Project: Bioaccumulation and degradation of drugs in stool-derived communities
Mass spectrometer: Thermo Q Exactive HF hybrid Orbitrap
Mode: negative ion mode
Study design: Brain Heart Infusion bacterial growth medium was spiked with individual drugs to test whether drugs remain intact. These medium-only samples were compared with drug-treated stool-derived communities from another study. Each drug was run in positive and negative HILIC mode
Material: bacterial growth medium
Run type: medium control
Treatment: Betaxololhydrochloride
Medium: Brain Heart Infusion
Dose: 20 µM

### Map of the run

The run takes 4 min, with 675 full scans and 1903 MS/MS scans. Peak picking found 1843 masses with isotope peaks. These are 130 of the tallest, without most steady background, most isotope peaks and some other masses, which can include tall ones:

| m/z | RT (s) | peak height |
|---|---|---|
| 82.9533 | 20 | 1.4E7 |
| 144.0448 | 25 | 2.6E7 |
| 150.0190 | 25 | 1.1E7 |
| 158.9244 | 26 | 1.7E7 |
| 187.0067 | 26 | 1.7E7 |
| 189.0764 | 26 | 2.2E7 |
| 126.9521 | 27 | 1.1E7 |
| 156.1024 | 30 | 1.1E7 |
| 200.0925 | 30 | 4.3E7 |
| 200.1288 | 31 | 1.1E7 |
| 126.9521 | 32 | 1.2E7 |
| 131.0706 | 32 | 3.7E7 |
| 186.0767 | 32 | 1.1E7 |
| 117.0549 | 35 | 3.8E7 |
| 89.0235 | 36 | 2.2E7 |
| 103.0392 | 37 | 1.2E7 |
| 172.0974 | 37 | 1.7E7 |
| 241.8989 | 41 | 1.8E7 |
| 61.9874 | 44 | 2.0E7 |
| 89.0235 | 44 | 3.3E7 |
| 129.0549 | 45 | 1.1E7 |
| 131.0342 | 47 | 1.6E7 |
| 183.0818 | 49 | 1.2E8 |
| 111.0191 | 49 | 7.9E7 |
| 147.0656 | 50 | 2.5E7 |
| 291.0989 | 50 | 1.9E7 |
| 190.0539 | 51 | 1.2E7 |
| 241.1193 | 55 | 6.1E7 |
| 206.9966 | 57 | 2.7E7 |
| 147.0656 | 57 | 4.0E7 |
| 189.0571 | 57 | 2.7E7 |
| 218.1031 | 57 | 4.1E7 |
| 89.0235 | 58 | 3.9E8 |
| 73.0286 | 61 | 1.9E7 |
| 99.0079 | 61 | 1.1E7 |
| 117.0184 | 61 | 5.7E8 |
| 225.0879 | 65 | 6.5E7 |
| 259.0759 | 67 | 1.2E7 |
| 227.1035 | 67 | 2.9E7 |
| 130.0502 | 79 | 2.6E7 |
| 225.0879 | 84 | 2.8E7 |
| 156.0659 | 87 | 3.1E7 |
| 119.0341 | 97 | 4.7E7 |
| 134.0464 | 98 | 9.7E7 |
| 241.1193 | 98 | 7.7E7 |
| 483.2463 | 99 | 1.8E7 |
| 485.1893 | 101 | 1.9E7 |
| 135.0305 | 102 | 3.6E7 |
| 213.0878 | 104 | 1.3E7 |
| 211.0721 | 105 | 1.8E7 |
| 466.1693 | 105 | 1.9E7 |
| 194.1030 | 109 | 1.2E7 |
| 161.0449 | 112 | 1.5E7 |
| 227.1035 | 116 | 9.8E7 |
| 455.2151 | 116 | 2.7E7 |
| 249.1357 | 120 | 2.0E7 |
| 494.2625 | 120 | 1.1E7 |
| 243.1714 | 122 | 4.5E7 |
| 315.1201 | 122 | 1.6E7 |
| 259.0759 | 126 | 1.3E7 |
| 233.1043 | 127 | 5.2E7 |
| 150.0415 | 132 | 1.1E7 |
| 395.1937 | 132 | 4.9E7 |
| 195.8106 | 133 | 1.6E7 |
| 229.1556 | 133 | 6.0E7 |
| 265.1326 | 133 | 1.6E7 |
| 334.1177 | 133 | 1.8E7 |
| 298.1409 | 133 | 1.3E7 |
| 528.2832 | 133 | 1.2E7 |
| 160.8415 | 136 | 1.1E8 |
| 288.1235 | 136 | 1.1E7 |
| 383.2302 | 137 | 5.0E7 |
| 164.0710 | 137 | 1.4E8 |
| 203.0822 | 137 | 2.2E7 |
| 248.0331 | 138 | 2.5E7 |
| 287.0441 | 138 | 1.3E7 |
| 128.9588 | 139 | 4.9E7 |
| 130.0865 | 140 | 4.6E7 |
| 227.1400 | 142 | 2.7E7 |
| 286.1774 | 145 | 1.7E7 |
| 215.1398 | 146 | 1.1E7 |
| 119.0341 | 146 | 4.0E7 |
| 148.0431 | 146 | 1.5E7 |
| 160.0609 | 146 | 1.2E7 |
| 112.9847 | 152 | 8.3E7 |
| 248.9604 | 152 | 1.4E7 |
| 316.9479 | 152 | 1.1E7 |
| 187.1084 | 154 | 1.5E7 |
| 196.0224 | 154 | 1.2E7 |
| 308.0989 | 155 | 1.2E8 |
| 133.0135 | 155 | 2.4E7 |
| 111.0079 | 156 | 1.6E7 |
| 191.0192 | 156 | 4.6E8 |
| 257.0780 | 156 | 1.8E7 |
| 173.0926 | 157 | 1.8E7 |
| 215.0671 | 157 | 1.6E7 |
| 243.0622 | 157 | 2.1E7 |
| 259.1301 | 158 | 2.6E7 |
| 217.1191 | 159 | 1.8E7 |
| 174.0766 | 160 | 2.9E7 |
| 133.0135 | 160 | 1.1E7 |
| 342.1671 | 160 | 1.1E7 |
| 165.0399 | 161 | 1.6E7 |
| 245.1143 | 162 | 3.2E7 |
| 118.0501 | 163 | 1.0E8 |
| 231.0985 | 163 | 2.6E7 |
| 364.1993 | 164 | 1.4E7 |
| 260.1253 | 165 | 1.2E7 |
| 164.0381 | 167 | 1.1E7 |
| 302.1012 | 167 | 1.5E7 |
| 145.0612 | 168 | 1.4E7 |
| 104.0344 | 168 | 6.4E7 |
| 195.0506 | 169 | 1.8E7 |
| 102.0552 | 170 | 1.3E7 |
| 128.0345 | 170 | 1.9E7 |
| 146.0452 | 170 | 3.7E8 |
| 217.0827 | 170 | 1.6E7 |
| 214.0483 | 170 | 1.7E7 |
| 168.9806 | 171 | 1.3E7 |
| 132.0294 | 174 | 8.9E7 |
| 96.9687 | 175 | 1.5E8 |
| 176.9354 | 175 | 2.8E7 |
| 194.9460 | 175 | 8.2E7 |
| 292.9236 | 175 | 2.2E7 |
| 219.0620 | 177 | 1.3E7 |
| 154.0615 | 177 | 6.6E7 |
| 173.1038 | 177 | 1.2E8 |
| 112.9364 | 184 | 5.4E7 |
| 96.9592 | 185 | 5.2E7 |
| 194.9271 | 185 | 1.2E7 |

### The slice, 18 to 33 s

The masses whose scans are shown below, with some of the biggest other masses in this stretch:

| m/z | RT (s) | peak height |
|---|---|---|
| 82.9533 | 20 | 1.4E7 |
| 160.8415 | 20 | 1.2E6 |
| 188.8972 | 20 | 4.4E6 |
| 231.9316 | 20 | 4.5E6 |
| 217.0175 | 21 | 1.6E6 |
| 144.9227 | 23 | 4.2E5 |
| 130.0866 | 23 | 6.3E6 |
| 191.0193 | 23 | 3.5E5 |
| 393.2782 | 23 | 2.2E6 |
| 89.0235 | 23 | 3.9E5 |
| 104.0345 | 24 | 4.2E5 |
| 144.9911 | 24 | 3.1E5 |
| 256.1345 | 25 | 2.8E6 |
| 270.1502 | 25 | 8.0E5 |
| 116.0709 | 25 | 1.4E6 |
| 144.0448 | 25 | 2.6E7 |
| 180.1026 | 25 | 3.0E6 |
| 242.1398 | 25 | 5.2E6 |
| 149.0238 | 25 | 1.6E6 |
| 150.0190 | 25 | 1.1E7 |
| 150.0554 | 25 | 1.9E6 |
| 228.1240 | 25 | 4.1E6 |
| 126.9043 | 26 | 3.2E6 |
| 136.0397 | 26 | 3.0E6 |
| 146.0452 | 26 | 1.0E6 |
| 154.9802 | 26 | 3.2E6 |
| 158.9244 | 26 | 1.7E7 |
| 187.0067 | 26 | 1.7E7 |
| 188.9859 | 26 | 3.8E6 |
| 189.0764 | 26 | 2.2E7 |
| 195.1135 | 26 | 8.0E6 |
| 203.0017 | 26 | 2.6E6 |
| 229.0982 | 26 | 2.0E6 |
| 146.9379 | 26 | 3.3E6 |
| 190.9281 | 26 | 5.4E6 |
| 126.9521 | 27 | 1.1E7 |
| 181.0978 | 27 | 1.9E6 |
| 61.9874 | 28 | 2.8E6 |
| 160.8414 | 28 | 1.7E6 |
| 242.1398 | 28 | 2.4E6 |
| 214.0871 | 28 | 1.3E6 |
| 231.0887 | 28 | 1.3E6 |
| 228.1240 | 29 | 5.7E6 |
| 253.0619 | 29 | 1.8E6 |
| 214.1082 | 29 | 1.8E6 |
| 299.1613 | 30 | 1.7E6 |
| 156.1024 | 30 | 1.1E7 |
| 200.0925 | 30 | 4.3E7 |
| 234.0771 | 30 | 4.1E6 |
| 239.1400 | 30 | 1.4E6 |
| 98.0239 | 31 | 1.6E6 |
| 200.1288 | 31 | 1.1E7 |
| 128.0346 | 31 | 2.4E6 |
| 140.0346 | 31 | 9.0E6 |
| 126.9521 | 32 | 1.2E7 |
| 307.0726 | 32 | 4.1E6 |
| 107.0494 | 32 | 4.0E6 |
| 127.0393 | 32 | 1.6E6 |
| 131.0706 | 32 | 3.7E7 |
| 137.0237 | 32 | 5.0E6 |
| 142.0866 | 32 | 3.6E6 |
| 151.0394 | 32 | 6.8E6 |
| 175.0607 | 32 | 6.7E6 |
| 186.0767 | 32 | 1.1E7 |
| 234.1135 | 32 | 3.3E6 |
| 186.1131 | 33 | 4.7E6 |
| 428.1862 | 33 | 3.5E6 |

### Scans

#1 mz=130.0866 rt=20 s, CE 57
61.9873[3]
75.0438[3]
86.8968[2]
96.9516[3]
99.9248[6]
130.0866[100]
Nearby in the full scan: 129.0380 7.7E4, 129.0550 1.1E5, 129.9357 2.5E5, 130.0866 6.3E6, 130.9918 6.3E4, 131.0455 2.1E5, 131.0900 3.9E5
Ion formula probably C6H12NO2-.

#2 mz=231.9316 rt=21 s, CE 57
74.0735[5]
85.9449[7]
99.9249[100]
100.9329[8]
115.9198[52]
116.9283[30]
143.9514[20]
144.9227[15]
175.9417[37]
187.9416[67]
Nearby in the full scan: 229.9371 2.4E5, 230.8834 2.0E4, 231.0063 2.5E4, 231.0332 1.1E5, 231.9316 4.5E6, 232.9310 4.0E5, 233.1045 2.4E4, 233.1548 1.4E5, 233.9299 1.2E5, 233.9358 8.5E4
Likely inorganic or metal-containing ion. Estimated probability 0.80.

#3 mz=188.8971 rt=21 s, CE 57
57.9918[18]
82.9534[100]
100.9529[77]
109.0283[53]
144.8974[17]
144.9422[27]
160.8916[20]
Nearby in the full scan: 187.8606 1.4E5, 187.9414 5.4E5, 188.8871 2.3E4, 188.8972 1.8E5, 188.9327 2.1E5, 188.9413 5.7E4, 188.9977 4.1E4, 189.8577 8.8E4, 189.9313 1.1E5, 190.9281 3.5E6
Likely inorganic or metal-containing ion. Estimated probability 0.80. The spectrum may be mixed.

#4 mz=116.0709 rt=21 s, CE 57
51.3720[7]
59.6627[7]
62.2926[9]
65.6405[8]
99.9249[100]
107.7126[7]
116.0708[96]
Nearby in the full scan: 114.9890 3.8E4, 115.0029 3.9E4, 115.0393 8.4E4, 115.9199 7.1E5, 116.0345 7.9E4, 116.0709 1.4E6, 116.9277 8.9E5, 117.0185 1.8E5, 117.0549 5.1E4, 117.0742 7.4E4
The ion is C5H10NO2-. A better scan would help confirm this.

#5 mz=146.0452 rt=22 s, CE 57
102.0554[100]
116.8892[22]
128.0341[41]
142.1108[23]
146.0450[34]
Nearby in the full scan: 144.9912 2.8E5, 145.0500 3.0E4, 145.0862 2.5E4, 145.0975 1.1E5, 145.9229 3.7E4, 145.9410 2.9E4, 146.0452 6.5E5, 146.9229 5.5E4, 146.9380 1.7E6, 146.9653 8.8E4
Losses from the precursor: H2O to 128.0341, CO2 to 102.0554. Tentatively glutamic acid, NC(CCC(=O)O)C(=O)O or a related isomer (C5H9NO4, [M-H]-). Estimated probability 0.64. Likely class: Carboxylic acids and derivatives.
Chance of each structure for C5H9NO4 [M-H]-:
  glutamic acid, NC(CCC(=O)O)C(=O)O: 48%
  3-Aminopentanedioic acid, NC(CC(=O)O)CC(=O)O: 4%
  something else: 48%

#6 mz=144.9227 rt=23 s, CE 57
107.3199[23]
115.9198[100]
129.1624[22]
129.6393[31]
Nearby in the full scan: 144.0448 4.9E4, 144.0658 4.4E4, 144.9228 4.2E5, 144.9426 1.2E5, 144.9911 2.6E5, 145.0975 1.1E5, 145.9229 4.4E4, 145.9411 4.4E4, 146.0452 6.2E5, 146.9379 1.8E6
Likely inorganic or metal-containing ion. A better scan would help confirm this. Estimated probability 0.78. The spectrum may be mixed.

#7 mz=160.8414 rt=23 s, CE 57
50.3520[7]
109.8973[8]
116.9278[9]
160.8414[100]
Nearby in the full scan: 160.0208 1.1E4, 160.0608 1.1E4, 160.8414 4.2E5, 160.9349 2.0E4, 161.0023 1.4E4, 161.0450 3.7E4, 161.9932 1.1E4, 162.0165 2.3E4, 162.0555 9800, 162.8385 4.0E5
Likely inorganic or metal-containing ion. A better scan would help confirm this. Estimated probability 0.78.

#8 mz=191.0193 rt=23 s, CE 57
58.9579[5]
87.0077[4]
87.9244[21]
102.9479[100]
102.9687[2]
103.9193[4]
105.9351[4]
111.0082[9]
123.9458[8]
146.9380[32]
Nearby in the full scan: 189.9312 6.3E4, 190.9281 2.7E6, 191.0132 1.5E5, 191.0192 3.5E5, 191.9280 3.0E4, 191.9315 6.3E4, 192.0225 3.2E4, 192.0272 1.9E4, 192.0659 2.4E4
The ion is C6H7O7-. Some main peaks are unassigned, so the spectrum may be mixed. The spectrum may be mixed.

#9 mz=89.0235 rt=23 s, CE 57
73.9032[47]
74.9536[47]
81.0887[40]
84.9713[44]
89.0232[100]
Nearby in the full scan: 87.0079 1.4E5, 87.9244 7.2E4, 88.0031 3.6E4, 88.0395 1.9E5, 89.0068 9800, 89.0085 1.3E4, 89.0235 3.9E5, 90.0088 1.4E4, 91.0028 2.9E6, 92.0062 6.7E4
The ion is C3H5O3-. A better scan would help confirm this. Some main peaks are unassigned, so the spectrum may be mixed.

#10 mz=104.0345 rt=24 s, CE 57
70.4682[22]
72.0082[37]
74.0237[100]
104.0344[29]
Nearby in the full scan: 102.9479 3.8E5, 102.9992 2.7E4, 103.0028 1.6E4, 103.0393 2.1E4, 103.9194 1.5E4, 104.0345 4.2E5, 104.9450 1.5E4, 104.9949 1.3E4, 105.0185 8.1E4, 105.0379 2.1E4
Losses from the precursor: CH2O to 74.0237, CH4O to 72.0082. [M-H]- of C3H7NO3; best candidate, uncertain: SERINE, NC(CO)C(=O)O. A better scan would help confirm this. Estimated probability 0.64.
Chance of each structure for C3H7NO3 [M-H]-:
  SERINE, NC(CO)C(=O)O: 64%
  2,3-dihydroxypropanamide, NC(=O)C(O)CO: 7%
  2-amino-2,3-dihydroxypropanal, NC(O)(C=O)CO: 4%
  something else: 25%

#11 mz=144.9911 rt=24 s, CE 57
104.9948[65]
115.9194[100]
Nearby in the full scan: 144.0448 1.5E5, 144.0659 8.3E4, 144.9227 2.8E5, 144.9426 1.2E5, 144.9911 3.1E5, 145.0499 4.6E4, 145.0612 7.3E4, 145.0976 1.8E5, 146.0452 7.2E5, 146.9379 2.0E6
Ion formula probably C3HF4O2-. A better scan would help confirm this. The spectrum may be mixed.

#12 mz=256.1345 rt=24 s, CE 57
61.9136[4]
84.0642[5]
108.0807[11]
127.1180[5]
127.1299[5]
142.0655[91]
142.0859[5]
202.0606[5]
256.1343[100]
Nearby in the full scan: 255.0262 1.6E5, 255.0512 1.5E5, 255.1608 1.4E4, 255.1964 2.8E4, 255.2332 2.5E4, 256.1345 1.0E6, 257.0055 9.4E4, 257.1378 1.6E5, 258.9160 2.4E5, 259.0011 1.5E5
Ion formula probably C16H18NO2-. Estimated probability 0.74.

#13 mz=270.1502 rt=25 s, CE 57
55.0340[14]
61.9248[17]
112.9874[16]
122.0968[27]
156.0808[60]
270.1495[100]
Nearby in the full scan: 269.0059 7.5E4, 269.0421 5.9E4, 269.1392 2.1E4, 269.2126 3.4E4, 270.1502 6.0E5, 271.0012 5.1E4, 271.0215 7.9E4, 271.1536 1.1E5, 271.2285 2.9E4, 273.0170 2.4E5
Ion formula probably C17H20NO2-. Estimated probability 0.71.

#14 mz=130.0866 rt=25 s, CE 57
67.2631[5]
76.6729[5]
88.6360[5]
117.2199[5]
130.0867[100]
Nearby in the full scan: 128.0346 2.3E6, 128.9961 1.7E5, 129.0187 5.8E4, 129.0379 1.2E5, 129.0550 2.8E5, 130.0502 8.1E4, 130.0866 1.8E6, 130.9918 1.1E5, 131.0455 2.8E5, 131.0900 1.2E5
Ion formula probably C6H12NO2-. A better scan would help confirm this.

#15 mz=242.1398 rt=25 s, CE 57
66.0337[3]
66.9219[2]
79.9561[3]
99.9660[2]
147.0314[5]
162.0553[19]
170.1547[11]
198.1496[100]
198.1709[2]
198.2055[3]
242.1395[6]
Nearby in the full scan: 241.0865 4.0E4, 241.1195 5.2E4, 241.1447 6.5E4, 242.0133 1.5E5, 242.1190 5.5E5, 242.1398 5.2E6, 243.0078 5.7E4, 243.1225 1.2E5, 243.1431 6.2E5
Losses from the precursor: CO2 to 198.1496. Ion formula probably C12H20NO4-. Estimated probability 0.56.

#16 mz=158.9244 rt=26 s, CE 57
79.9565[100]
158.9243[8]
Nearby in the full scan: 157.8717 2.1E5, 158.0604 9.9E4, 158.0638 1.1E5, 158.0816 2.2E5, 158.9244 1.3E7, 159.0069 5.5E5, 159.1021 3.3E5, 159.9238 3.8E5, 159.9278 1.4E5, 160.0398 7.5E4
[M-H]- of CH4O3S3, probably (sulfodisulfanyl)methane, CSSS(=O)(=O)O. Estimated probability 0.74.
Chance of each structure for CH4O3S3 [M-H]-:
  (sulfodisulfanyl)methane, CSSS(=O)(=O)O: 74%
  something else: 26%

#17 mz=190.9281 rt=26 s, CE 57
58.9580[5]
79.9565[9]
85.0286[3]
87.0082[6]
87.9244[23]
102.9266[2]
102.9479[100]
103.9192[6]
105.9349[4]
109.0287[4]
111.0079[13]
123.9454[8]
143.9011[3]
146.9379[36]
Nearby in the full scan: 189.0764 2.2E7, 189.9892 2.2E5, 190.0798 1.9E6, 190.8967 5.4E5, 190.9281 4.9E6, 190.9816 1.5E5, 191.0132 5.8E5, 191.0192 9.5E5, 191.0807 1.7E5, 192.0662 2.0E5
Likely inorganic or metal-containing ion. Estimated probability 0.80.

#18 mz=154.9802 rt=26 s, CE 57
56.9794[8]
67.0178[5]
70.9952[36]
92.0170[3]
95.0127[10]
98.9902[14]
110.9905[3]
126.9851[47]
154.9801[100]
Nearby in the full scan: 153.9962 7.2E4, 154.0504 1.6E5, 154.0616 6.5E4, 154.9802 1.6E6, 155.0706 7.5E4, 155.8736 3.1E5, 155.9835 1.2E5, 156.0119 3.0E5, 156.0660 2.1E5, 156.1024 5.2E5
Losses from the precursor: CO to 126.9851. Ion C6H3O3S-, likely [M-H]- of C6H4O3S; structure open. Estimated probability 0.76.
Chance of each structure for C6H4O3S [M-H]-:
  2-hydroxy-6-sulfanylcyclohexa-2,5-diene-1,4-dione, O=C1C=C(O)C(=O)C(S)=C1: 19%
  2-hydroxy-3-sulfanylcyclohexa-2,5-diene-1,4-dione, O=C1C=CC(=O)C(S)=C1O: 19%
  thieno[3,2-b]furan-2,5-diol, Oc1cc2sc(O)cc2o1: 4%
  something else: 58%

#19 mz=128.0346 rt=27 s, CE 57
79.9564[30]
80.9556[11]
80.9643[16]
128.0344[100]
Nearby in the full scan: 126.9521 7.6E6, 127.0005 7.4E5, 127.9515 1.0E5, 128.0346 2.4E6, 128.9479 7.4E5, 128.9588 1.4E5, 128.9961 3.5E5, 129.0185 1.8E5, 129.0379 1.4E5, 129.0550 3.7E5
Ion formula probably C5H6NO3-.

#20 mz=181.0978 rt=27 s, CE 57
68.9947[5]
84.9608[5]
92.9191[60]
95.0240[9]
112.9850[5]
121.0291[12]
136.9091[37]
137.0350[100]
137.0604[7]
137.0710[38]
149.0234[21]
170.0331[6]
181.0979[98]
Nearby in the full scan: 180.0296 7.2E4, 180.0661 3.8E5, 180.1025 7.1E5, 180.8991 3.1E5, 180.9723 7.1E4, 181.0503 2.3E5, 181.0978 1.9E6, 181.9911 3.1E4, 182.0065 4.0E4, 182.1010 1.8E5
Ion C9H13N2O2-, likely [M-H]- of C9H14N2O2; structure open. Estimated probability 0.75.
Chance of each structure for C9H14N2O2 [M-H]-:
  5-pentan-2-yl-1H-pyrimidine-2,4-dione, CCCC(C)c1c[nH]c(=O)[nH]c1=O: 26%
  CCC1(CC)C(=O)NC(=O)N=C1C (in silico): 7%
  6-methyl-5-(2-methylpropyl)-1H-pyrimidine-2,4-dione, Cc1[nH]c(=O)[nH]c(=O)c1CC(C)C: 5%
  5,5-diethyl-2-methyl-1H-pyrimidine-4,6-dione, CCC1(CC)C(=O)N=C(C)NC1=O: 3%
  something else: 59%

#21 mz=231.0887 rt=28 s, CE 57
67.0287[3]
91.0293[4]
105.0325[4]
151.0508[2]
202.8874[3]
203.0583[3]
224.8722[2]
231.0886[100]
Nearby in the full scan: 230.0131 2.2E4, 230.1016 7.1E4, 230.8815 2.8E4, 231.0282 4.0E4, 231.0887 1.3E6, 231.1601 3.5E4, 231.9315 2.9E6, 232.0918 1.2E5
Ion formula probably C11H11N4O2-. Estimated probability 0.83.
Chance of each structure for C11H12N4O2 [M-H]-:
  O=C1NC(=Cc2c[nH]cn2)C(=O)N2CCCC12 (in silico): 20%
  something else: 80%

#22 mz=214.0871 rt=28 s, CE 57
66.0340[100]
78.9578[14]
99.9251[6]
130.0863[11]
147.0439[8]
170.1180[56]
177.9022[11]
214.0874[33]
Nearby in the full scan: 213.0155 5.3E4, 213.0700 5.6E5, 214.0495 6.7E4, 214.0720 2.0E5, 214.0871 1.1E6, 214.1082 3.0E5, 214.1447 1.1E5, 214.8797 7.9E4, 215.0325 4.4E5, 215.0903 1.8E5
[M-H]- of C13H13NO2, probably 3-phenyl-2-pyrrolylpropanoic acid, O=C(O)C(Cc1ccccc1)n1cccc1. Estimated probability 0.79.
Chance of each structure for C13H13NO2 [M-H]-:
  3-phenyl-2-pyrrolylpropanoic acid, O=C(O)C(Cc1ccccc1)n1cccc1: 79%
  something else: 21%

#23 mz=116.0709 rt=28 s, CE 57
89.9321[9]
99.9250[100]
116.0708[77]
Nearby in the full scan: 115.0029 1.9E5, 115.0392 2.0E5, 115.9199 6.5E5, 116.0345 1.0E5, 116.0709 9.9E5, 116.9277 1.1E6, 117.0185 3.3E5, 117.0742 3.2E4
The ion is C5H10NO2-. A better scan would help confirm this.

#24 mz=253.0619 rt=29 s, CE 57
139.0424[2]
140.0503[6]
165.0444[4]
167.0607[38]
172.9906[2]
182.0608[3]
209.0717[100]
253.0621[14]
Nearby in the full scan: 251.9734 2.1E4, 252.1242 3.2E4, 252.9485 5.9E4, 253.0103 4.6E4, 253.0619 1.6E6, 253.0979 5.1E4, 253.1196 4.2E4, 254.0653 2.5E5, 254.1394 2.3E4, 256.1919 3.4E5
Losses from the precursor: CO2 to 209.0717, C3H2O3 to 167.0607. [M-H]- of C14H10N2O3; best candidate, uncertain: 9H-Pyrido(3,4-b)indole-3-carboxylic acid, 1-acetyl-, CC(=O)c1nc(C(=O)O)cc2c1[nH]c1ccccc12. Estimated probability 0.65. Likely class: Harmala alkaloids.
Chance of each structure for C14H10N2O3 [M-H]-:
  9H-Pyrido(3,4-b)indole-3-carboxylic acid, 1-acetyl-, CC(=O)c1nc(C(=O)O)cc2c1[nH]c1ccccc12: 65%
  1-acetylpyrido[3,4-b]indole-1-carboxylic acid, CC(=O)C1(C(=O)O)N=CC=C2C1=Nc1ccccc12: 6%
  6-acetyl-9H-pyrido[3,4-b]indole-3-carboxylic acid, CC(=O)c1ccc2[nH]c3cnc(C(=O)O)cc3c2c1: 3%
  something else: 26%

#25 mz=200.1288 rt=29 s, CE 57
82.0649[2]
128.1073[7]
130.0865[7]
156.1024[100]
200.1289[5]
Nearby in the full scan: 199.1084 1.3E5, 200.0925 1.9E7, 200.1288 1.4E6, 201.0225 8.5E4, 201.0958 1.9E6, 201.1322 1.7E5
Ion C10H18NO3-, likely [M-H]- of C10H19NO3; structure open. Estimated probability 0.87. Likely class: Carboxylic acids and derivatives. The spectrum may be mixed.

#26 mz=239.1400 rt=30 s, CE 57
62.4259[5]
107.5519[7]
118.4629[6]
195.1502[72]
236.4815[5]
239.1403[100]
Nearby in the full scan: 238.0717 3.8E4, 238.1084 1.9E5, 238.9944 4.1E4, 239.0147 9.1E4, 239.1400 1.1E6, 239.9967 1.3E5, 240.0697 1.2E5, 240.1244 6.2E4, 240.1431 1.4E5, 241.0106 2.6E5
Losses from the precursor: CO2 to 195.1502. Ion formula probably C12H19N2O3-. A better scan would help confirm this. Estimated probability 0.82.

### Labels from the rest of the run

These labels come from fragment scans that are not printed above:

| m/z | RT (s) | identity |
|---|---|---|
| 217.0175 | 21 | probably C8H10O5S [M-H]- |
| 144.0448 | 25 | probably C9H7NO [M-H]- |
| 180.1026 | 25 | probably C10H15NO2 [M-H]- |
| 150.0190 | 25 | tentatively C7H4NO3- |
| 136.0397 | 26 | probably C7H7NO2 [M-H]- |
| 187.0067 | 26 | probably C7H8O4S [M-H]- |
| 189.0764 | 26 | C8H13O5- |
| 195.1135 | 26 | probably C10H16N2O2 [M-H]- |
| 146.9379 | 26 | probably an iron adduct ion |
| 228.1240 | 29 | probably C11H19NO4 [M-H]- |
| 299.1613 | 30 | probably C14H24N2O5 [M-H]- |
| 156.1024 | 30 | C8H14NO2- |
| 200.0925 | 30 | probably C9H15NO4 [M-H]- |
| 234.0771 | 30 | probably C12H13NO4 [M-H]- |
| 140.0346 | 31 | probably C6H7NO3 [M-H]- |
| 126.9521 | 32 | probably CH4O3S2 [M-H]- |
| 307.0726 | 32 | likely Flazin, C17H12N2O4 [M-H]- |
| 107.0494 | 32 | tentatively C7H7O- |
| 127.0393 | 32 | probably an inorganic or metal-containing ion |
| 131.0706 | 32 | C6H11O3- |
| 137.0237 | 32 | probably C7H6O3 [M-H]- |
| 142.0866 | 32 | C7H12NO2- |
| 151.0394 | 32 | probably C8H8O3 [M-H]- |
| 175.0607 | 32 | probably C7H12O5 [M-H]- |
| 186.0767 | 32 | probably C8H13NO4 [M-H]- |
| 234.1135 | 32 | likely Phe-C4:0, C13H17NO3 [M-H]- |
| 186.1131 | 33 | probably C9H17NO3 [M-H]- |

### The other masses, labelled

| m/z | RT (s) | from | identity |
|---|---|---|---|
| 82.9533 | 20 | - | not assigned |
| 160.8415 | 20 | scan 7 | probably an inorganic or metal-containing ion |
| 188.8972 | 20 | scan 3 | probably an inorganic or metal-containing ion |
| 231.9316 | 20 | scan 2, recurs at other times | probably an inorganic or metal-containing ion (perhaps background, or a peak's tail) |
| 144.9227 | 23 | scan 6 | probably an inorganic or metal-containing ion |
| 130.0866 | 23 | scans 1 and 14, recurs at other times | tentatively C6H12NO2- (perhaps background, or a peak's tail) |
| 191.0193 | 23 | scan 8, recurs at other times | probably C6H7O7- (the spectrum may be mixed) (perhaps background, or a peak's tail) |
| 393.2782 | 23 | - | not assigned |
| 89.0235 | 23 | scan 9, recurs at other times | probably C3H5O3- (the spectrum may be mixed) (perhaps background, or a peak's tail) |
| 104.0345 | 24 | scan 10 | tentatively SERINE, C3H7NO3 [M-H]- |
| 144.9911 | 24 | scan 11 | tentatively C3HF4O2- (the spectrum may be mixed) |
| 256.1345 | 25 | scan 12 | tentatively C16H18NO2- |
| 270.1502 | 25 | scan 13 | tentatively C17H20NO2- |
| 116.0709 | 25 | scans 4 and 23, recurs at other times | probably C5H10NO2- (perhaps background, or a peak's tail) |
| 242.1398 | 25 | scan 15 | tentatively C12H20NO4- |
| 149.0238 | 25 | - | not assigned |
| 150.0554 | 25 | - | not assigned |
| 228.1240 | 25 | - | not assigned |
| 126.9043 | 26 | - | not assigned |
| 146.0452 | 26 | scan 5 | tentatively glutamic acid or an isomer, C5H9NO4 [M-H]- |
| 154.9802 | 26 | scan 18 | probably C6H4O3S [M-H]- |
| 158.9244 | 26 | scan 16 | likely (sulfodisulfanyl)methane, CH4O3S3 [M-H]- |
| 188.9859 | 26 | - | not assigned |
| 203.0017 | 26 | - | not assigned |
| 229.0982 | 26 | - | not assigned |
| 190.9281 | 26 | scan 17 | probably an inorganic or metal-containing ion |
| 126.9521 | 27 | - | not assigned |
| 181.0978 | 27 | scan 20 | probably C9H14N2O2 [M-H]- |
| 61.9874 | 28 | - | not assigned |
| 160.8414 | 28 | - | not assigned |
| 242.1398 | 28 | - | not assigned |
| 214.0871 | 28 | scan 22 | likely 3-phenyl-2-pyrrolylpropanoic acid, C13H13NO2 [M-H]- |
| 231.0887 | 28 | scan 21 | tentatively C11H11N4O2- |
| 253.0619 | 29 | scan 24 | tentatively 9H-Pyrido(3,4-b)indole-3-carboxylic acid, 1-acetyl-, C14H10N2O3 [M-H]- |
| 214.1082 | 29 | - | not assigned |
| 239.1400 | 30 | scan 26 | tentatively C12H19N2O3- |
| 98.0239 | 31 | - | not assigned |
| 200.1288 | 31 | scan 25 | probably C10H19NO3 [M-H]- (the spectrum may be mixed) |
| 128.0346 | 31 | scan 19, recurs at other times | tentatively C5H6NO3- (perhaps background, or a peak's tail) |
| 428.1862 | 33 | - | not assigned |